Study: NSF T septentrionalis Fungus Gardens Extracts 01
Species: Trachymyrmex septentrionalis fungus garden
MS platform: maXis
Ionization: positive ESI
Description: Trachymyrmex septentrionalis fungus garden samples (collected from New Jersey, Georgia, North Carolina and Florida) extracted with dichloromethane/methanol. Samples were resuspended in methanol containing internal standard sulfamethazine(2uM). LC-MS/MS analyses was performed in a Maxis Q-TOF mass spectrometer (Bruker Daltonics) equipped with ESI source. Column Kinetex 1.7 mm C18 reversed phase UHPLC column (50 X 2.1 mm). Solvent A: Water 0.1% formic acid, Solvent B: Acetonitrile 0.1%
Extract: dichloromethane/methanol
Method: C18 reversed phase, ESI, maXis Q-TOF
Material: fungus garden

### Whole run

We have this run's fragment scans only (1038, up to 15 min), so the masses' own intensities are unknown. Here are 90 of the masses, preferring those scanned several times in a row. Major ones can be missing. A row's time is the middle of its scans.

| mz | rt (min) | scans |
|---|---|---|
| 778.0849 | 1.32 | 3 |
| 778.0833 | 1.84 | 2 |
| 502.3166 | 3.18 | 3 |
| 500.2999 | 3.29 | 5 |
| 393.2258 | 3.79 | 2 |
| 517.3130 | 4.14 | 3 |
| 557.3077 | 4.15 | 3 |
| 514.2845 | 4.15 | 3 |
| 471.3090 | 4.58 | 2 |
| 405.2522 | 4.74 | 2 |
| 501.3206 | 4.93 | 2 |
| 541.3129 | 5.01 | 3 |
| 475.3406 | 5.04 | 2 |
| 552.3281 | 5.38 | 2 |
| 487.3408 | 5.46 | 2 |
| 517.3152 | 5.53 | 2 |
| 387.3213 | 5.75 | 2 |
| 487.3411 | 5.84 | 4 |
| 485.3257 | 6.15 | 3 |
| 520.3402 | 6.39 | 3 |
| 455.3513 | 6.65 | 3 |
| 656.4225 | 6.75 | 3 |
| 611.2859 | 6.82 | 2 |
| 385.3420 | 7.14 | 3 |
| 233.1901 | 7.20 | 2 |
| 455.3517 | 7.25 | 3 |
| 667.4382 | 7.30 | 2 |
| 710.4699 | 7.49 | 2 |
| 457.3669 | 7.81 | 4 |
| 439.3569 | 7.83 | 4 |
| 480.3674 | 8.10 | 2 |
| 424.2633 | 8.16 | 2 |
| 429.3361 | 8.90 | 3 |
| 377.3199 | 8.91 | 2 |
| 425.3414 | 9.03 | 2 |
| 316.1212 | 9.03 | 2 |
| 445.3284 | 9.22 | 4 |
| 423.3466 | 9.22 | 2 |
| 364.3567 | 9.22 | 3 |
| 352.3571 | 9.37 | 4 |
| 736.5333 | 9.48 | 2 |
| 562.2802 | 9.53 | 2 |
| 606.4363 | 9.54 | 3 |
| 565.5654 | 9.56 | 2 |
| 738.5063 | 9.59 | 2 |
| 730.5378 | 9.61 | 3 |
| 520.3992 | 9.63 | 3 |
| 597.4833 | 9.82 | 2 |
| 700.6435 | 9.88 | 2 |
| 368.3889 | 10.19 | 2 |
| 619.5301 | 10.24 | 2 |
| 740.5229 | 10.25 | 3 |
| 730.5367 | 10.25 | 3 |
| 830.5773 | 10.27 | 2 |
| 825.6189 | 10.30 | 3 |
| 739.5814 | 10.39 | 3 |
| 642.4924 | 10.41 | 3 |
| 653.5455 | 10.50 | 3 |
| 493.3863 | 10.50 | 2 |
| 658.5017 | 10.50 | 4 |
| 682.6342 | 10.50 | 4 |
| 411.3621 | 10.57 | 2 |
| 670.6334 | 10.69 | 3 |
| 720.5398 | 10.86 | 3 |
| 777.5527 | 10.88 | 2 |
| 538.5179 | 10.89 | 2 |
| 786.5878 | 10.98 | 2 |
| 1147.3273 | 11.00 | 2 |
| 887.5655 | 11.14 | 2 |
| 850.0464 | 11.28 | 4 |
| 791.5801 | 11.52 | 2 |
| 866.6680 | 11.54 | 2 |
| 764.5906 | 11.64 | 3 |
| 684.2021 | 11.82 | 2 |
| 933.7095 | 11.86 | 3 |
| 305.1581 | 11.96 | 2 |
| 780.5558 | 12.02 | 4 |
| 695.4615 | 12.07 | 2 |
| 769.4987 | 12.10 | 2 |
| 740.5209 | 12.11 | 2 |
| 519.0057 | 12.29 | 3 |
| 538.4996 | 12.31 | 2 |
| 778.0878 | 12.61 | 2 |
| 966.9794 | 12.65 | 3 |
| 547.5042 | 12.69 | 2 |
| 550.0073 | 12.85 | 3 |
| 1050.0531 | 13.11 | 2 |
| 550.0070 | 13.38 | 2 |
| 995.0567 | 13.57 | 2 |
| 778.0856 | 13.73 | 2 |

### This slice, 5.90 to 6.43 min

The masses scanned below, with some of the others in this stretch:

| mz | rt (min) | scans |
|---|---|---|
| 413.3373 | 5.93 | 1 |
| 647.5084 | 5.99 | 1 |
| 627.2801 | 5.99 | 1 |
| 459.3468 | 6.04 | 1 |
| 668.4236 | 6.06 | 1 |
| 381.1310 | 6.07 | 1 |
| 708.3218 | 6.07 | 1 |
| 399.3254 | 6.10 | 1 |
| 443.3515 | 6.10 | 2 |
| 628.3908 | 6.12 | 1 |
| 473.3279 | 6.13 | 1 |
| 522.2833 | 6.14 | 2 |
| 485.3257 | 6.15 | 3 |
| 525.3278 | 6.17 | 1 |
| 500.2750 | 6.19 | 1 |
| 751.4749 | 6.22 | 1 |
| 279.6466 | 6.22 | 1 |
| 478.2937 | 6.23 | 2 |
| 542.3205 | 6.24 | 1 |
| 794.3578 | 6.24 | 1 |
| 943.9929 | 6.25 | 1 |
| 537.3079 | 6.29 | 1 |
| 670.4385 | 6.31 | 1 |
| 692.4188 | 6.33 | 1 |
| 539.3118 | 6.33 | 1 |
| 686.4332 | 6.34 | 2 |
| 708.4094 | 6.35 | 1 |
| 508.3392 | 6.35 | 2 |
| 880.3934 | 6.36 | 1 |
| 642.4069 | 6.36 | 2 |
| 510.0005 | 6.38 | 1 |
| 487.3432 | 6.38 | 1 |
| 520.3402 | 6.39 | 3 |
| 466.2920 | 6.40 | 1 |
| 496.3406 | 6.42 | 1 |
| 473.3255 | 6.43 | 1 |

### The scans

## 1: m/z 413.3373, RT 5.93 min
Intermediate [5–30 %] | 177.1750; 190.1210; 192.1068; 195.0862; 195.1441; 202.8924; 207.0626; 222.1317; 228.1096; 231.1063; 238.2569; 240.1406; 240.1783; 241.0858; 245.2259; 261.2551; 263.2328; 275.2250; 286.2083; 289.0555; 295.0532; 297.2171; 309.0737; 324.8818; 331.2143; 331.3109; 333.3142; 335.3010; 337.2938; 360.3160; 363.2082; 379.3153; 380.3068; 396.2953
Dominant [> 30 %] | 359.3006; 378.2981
Best ion formula, uncertain: C23H45N2O4+. Much of the strong signal is not assigned to this ion.

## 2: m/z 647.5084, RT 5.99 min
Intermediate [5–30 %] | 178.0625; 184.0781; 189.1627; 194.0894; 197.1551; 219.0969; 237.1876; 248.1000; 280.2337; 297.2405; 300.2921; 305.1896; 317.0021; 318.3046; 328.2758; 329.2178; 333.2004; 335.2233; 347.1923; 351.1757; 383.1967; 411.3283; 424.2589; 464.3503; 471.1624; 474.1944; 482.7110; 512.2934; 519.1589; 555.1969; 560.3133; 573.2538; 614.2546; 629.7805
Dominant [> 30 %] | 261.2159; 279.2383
Best ion formula, uncertain: C36H71O9+. This scan alone may not settle the call. Much of the strong signal is not assigned to this ion.

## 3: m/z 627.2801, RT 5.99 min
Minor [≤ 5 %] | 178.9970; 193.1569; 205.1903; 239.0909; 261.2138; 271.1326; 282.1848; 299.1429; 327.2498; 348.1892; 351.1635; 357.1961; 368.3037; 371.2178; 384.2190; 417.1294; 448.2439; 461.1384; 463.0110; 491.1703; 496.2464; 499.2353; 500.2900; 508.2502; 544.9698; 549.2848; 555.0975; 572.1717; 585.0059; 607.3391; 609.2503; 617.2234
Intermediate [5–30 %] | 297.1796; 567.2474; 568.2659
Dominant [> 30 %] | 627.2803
Best ion formula, uncertain: C35H39N4O7+. This scan alone may not settle the call.
Peak assignments:
627.2803 = C35H39N4O7+ (precursor)
568.2659 = C33H36N4O5+•
567.2474 = C34H35N2O6+ (loss of CH4N2O)
549.2848 = C34H37N4O3+ (loss of CH2O4)
508.2502 = C33H34NO4+
384.2190 = C26H28N2O+•
357.1961 = C24H25N2O+
299.1429 = C22H19O+
297.1796 = C15H25N2O4+
282.1848 = C19H24NO+
271.1326 = C17H19O3+
239.0909 = C12H15O5+
205.1903 = C10H25N2O2+
193.1569 = C11H19N3+•
Structure candidates for C35H38N4O7 [M+H]+, most likely first:
CCC1c2cc3[nH]c4c(c3C)C(=O)C(O)(C(=O)OC)c4c3nc(cc4[nH]c(cc(n2)C1C)c(C(C)=O)c4C)C(C)C3CCC(=O)O, p=0.11
none of these, p=0.89

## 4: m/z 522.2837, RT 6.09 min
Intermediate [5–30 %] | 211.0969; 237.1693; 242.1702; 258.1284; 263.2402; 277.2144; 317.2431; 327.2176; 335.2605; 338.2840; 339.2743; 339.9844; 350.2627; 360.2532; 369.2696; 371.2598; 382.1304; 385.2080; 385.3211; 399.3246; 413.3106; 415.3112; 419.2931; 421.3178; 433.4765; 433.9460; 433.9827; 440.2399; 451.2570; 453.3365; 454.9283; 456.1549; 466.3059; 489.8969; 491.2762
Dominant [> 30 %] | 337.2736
Best ion formula, uncertain: C24H45NO9P+. This scan alone may not settle the call.

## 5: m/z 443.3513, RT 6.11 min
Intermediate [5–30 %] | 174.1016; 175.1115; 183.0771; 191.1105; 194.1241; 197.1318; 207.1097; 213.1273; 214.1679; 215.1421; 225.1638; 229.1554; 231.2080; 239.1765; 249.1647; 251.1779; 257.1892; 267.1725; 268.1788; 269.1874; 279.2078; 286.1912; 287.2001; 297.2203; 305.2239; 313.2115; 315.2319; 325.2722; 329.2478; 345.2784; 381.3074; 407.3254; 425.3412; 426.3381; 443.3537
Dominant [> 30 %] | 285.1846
The ion is C29H47O3+. Likely class: Steroids and steroid derivatives.
Peak assignments:
443.3537 = C29H47O3+ (precursor)
425.3412 = C29H45O2+ (loss of H2O)
345.2784 = C23H37O2+ (loss of C6H10O)
329.2478 = C22H33O2+
325.2722 = C20H37O3+
315.2319 = C21H31O2+
297.2203 = C21H29O+
287.2001 = C19H27O2+
286.1912 = C19H26O2+•
285.1846 = C19H25O2+
257.1892 = C18H25O+
225.1638 = C17H21+
215.1421 = C15H19O+
213.1273 = C15H17O+
197.1318 = C15H17+
175.1115 = C12H15O+

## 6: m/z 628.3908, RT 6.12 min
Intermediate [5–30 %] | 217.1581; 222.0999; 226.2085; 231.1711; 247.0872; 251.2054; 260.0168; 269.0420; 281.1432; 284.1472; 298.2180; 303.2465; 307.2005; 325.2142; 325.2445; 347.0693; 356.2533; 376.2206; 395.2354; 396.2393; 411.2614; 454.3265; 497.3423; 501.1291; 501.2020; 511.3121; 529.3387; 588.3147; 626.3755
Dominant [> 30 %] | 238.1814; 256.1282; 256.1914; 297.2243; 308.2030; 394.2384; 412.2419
C30H54N5O9+; most likely C30H53N5O9 as [M+H]+. No structure assigned. This scan alone may not settle the call.
Peak assignments:
511.3121 = C25H43N4O7+
497.3423 = C23H49N2O9+
454.3265 = C24H44N3O5+
396.2393 = C21H34NO6+
356.2533 = C18H34N3O4+
347.0693 = C10H13N5O9+•
325.2445 = C13H33N4O5+
325.2142 = C20H27N3O+•
307.2005 = C17H27N2O3+
269.0420 = C13H7N3O4+•
256.1914 = C14H26NO3+
256.1282 = C11H18N3O4+
231.1711 = C11H23N2O3+
222.0999 = C11H14N2O3+•
217.1581 = C15H21O+
Structure candidates for C30H53N5O9 [M+H]+, most likely first:
Stephensiolide C, CCCCCCCCCC(=O)NC1C(=O)NC(CO)C(=O)NC(CO)C(=O)NC(C(C)C)C(=O)NC(C(C)C)C(=O)OC1C, p=0.30
none of these, p=0.70

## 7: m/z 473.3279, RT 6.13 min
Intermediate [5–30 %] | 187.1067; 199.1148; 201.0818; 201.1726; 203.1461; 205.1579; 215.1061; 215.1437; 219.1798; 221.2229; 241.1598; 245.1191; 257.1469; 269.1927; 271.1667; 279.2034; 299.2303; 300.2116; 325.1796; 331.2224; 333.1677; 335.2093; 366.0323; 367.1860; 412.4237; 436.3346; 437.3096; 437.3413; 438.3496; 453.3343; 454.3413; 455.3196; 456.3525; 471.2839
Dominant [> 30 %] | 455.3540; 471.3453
Best ion formula, uncertain: C29H45O5+. This scan alone may not settle the call. Much of the strong signal is not assigned to this ion.

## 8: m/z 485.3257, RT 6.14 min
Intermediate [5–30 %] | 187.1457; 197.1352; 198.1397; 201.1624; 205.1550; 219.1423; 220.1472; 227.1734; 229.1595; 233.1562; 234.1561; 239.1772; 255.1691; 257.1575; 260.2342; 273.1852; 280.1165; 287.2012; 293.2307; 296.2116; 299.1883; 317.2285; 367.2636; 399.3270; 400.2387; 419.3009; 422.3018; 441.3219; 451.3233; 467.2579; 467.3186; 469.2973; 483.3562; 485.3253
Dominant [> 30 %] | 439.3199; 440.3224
C30H45O5+; most likely C30H44O5 as [M+H]+. No structure assigned.
Peak assignments:
485.3253 = C30H45O5+ (precursor)
439.3199 = C29H43O3+ (loss of CH2O2)
399.3270 = C27H43O2+ (loss of C3H2O3)
367.2636 = C25H35O2+
293.2307 = C15H33O5+
287.2012 = C19H27O2+
273.1852 = C18H25O2+
229.1595 = C16H21O+

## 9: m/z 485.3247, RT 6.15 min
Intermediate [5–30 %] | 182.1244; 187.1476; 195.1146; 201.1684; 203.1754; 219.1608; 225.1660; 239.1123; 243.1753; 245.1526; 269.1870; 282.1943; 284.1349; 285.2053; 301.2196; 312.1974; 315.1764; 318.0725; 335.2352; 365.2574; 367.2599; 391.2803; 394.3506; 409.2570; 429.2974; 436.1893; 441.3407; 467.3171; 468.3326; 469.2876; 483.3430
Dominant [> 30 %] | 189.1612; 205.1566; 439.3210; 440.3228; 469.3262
The ion is C30H45O5+. Much of the strong signal is not assigned to this ion.

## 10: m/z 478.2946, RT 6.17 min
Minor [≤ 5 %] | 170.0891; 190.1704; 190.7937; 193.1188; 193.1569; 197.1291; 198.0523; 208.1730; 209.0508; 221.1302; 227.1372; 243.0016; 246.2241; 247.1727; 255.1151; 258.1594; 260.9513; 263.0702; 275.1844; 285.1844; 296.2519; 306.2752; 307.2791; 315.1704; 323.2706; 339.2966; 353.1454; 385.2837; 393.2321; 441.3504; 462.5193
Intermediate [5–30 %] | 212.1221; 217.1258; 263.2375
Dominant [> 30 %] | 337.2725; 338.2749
Level 3: LPE 18:2 | C23H44NO7P | [M+H]+. Double-bond position and branching are not determined.
Peak assignments:
337.2725 = C21H37O3+
323.2706 = C17H40O3P+
263.2375 = C18H31O+
255.1151 = C13H20O3P+
198.0523 = C5H13NO5P+

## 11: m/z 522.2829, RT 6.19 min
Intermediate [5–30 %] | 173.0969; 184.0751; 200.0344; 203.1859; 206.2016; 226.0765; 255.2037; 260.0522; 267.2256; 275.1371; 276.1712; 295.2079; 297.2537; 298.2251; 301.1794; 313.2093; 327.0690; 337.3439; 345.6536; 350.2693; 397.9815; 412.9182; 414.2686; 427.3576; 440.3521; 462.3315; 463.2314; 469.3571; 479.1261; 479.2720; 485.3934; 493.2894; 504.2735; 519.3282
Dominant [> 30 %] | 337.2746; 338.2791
The ion is C24H45NO9P+. This scan alone may not settle the call.

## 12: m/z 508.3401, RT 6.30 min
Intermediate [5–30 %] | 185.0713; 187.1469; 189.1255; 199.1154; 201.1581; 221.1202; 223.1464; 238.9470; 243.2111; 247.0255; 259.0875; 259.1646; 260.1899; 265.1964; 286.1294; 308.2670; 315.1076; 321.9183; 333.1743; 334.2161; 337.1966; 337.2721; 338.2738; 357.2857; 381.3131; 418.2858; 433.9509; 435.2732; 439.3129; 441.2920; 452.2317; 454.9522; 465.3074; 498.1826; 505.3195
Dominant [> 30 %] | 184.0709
The ion is C25H51NO7P+. This scan alone may not settle the call.

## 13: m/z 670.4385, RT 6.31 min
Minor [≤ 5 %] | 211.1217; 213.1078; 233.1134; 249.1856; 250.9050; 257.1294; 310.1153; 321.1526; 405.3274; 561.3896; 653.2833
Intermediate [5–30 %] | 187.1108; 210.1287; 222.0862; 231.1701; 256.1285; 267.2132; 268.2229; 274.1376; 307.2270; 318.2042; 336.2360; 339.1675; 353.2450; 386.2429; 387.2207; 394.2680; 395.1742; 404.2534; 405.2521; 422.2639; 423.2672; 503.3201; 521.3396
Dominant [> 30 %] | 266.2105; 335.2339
C33H60N5O9+; most likely C33H59N5O9 as [M+H]+. No structure assigned.
Peak assignments:
561.3896 = C32H53N2O6+
503.3201 = C26H47O9+
422.2639 = C22H36N3O5+
404.2534 = C22H34N3O4+
394.2680 = C21H36N3O4+
353.2450 = C22H31N3O+•
335.2339 = C19H31N2O3+
310.1153 = C12H16N5O5+
307.2270 = C19H31O3+
266.2105 = C16H28NO2+
256.1285 = C11H18N3O4+
231.1701 = C11H23N2O3+
222.0862 = C10H12N3O3+
213.1078 = C6H17N2O6+
187.1108 = C13H15O+
Structure candidates for C33H59N5O9 [M+H]+, most likely first:
Stephensiolide I, CCCCCCCCCCCC(=O)NC1C(=O)NC(CO)C(=O)NC(CO)C(=O)NC(C(C)C)C(=O)NC(C(C)CC)C(=O)OC1C, p=0.26
none of these, p=0.74

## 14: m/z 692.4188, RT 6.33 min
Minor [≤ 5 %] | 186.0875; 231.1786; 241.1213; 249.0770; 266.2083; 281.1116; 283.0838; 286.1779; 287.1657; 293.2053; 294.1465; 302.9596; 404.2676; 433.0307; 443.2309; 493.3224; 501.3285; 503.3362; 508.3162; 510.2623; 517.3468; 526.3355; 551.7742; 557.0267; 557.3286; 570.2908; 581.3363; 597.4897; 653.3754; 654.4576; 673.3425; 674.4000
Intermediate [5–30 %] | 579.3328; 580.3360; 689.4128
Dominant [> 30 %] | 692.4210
Elutes with scan 13, and the two masses fit one molecule, C33H59N5O9, as [M+H]+ there and [M+Na]+ here. The ion is then C33H59N5NaO9+.

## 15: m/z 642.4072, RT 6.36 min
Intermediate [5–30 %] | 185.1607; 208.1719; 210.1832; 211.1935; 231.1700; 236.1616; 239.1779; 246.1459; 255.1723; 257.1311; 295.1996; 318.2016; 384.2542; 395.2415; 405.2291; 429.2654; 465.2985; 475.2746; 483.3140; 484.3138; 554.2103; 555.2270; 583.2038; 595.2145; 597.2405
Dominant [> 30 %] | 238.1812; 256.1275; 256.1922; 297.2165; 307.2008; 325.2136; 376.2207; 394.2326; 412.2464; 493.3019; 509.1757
Best ion formula, uncertain: C31H56N5O9+.
Peak assignments:
493.3019 = C25H41N4O6+
475.2746 = C21H39N4O8+
412.2464 = C22H36O7+•
395.2415 = C22H35O6+
394.2326 = C20H32N3O5+
325.2136 = C20H27N3O+•
318.2016 = C14H28N3O5+
307.2008 = C17H27N2O3+
297.2165 = C16H29N2O3+
256.1922 = C17H24N2+•
255.1723 = C16H21N3+•
231.1700 = C11H23N2O3+
Structure candidates for C31H55N5O9 [M+H]+, most likely first:
Stephensiolide D, CCCCCCCCCC(=O)NC1C(=O)NC(CO)C(=O)NC(CO)C(=O)NC(C(C)C)C(=O)NC(C(C)CC)C(=O)OC1C, p=0.38
none of these, p=0.62

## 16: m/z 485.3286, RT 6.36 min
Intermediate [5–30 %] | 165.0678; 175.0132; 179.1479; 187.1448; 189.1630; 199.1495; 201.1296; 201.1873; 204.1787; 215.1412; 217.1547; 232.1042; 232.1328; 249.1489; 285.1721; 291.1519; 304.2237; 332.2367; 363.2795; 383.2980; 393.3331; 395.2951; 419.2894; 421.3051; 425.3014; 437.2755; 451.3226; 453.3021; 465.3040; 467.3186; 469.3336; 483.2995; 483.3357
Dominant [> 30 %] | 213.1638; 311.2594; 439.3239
Mass differences fit H2O to 467.3186, CH4O to 453.3021, CH2O2 to 439.3239.

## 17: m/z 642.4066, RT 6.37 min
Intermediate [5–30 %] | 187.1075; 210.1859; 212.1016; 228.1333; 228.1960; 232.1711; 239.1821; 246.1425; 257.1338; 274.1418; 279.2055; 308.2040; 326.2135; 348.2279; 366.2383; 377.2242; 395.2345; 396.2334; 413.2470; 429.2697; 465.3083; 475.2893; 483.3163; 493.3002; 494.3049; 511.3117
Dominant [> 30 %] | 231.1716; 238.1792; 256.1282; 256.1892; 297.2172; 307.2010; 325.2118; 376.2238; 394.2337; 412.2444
Tentatively Stephensiolide D, CCCCCCCCCC(=O)NC1C(=O)NC(CO)C(=O)NC(CO)C(=O)NC(C(C)C)C(=O)NC(C(C)CC)C(=O)OC1C or a related isomer (C31H55N5O9, [M+H]+).
Peak assignments:
511.3117 = C25H43N4O7+
494.3049 = C22H44N3O9+
493.3002 = C25H41N4O6+
483.3163 = C24H43N4O6+
475.2893 = C24H43O9+
429.2697 = C20H37N4O6+
412.2444 = C20H34N3O6+
396.2334 = C16H34N3O8+
394.2337 = C20H32N3O5+
376.2238 = C20H30N3O4+
366.2383 = C19H32N3O4+
348.2279 = C19H30N3O3+
325.2118 = C17H29N2O4+
307.2010 = C17H27N2O3+
297.2172 = C16H29N2O3+
279.2055 = C16H27N2O2+
256.1282 = C11H18N3O4+
238.1792 = C14H24NO2+
228.1960 = C13H26NO2+
228.1333 = C10H18N3O3+
210.1859 = C13H24NO+
187.1075 = C8H15N2O3+
Structure candidates for C31H55N5O9 [M+H]+, most likely first:
Stephensiolide D, CCCCCCCCCC(=O)NC1C(=O)NC(CO)C(=O)NC(CO)C(=O)NC(C(C)C)C(=O)NC(C(C)CC)C(=O)OC1C, p=0.35
none of these, p=0.65

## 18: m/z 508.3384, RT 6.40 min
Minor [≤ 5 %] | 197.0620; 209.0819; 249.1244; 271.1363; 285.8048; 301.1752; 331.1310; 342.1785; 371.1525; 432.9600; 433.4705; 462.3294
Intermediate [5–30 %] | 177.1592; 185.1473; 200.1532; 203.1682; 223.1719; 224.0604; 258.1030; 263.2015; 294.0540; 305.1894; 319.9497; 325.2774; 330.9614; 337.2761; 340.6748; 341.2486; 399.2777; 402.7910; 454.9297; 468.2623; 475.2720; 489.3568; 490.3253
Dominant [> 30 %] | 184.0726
Tentatively the lipid LPC 17:1 (C25H50NO7P, [M+H]+).
Peak assignments:
341.2486 = C23H33O2+
337.2761 = C24H35N+•
325.2774 = C23H35N+•
263.2015 = C17H27O2+
249.1244 = C11H22O4P+
184.0726 = C5H15NO4P+

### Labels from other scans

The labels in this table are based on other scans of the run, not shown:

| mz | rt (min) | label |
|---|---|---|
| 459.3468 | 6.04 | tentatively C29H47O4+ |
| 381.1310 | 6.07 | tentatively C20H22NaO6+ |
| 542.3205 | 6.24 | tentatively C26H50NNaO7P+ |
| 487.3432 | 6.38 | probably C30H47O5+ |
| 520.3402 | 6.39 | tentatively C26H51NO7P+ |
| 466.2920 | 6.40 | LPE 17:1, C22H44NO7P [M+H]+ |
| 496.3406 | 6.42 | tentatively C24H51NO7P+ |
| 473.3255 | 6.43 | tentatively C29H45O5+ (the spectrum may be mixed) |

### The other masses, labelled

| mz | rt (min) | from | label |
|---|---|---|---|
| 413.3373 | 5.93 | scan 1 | tentatively C23H45N2O4+ (the spectrum may be mixed) |
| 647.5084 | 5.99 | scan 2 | tentatively C36H71O9+ (the spectrum may be mixed) |
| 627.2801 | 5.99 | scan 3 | tentatively C35H39N4O7+ |
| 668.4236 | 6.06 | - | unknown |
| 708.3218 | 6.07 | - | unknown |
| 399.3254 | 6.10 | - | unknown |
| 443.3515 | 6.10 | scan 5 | C29H47O3+ |
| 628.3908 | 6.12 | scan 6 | probably C30H53N5O9 [M+H]+ |
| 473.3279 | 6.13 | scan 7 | tentatively C29H45O5+ (the spectrum may be mixed) |
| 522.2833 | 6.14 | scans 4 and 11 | tentatively C24H45NO9P+ |
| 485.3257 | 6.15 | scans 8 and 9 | probably C30H44O5 [M+H]+ |
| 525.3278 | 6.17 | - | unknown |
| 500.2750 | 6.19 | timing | probably [M+Na]+ of the molecule that gives 478.2937 (LPE 18:2) |
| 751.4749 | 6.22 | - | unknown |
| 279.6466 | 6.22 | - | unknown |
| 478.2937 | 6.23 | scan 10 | LPE 18:2, C23H44NO7P [M+H]+ |
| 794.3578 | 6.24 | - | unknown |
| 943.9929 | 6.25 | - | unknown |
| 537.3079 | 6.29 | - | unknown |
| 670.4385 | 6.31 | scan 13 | probably C33H59N5O9 [M+H]+ |
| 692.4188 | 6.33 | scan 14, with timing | probably [M+Na]+ of the molecule that gives 670.4385 (C33H59N5O9) |
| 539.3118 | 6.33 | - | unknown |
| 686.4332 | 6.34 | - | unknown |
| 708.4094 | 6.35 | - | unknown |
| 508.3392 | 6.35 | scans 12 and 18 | tentatively LPC 17:1, C25H50NO7P [M+H]+ |
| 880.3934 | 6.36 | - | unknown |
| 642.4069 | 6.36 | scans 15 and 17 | tentatively Stephensiolide D or an isomer, C31H55N5O9 [M+H]+ |
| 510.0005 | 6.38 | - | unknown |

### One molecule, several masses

- At 6.23 min, 2 masses probably come from one molecule, LPE 18:2 (C23H44NO7P): 478.2937 [M+H]+ and 500.2750 [M+Na]+.
- At 6.31 min, 2 masses probably come from one molecule, C33H59N5O9: 670.4385 [M+H]+ and 692.4188 [M+Na]+.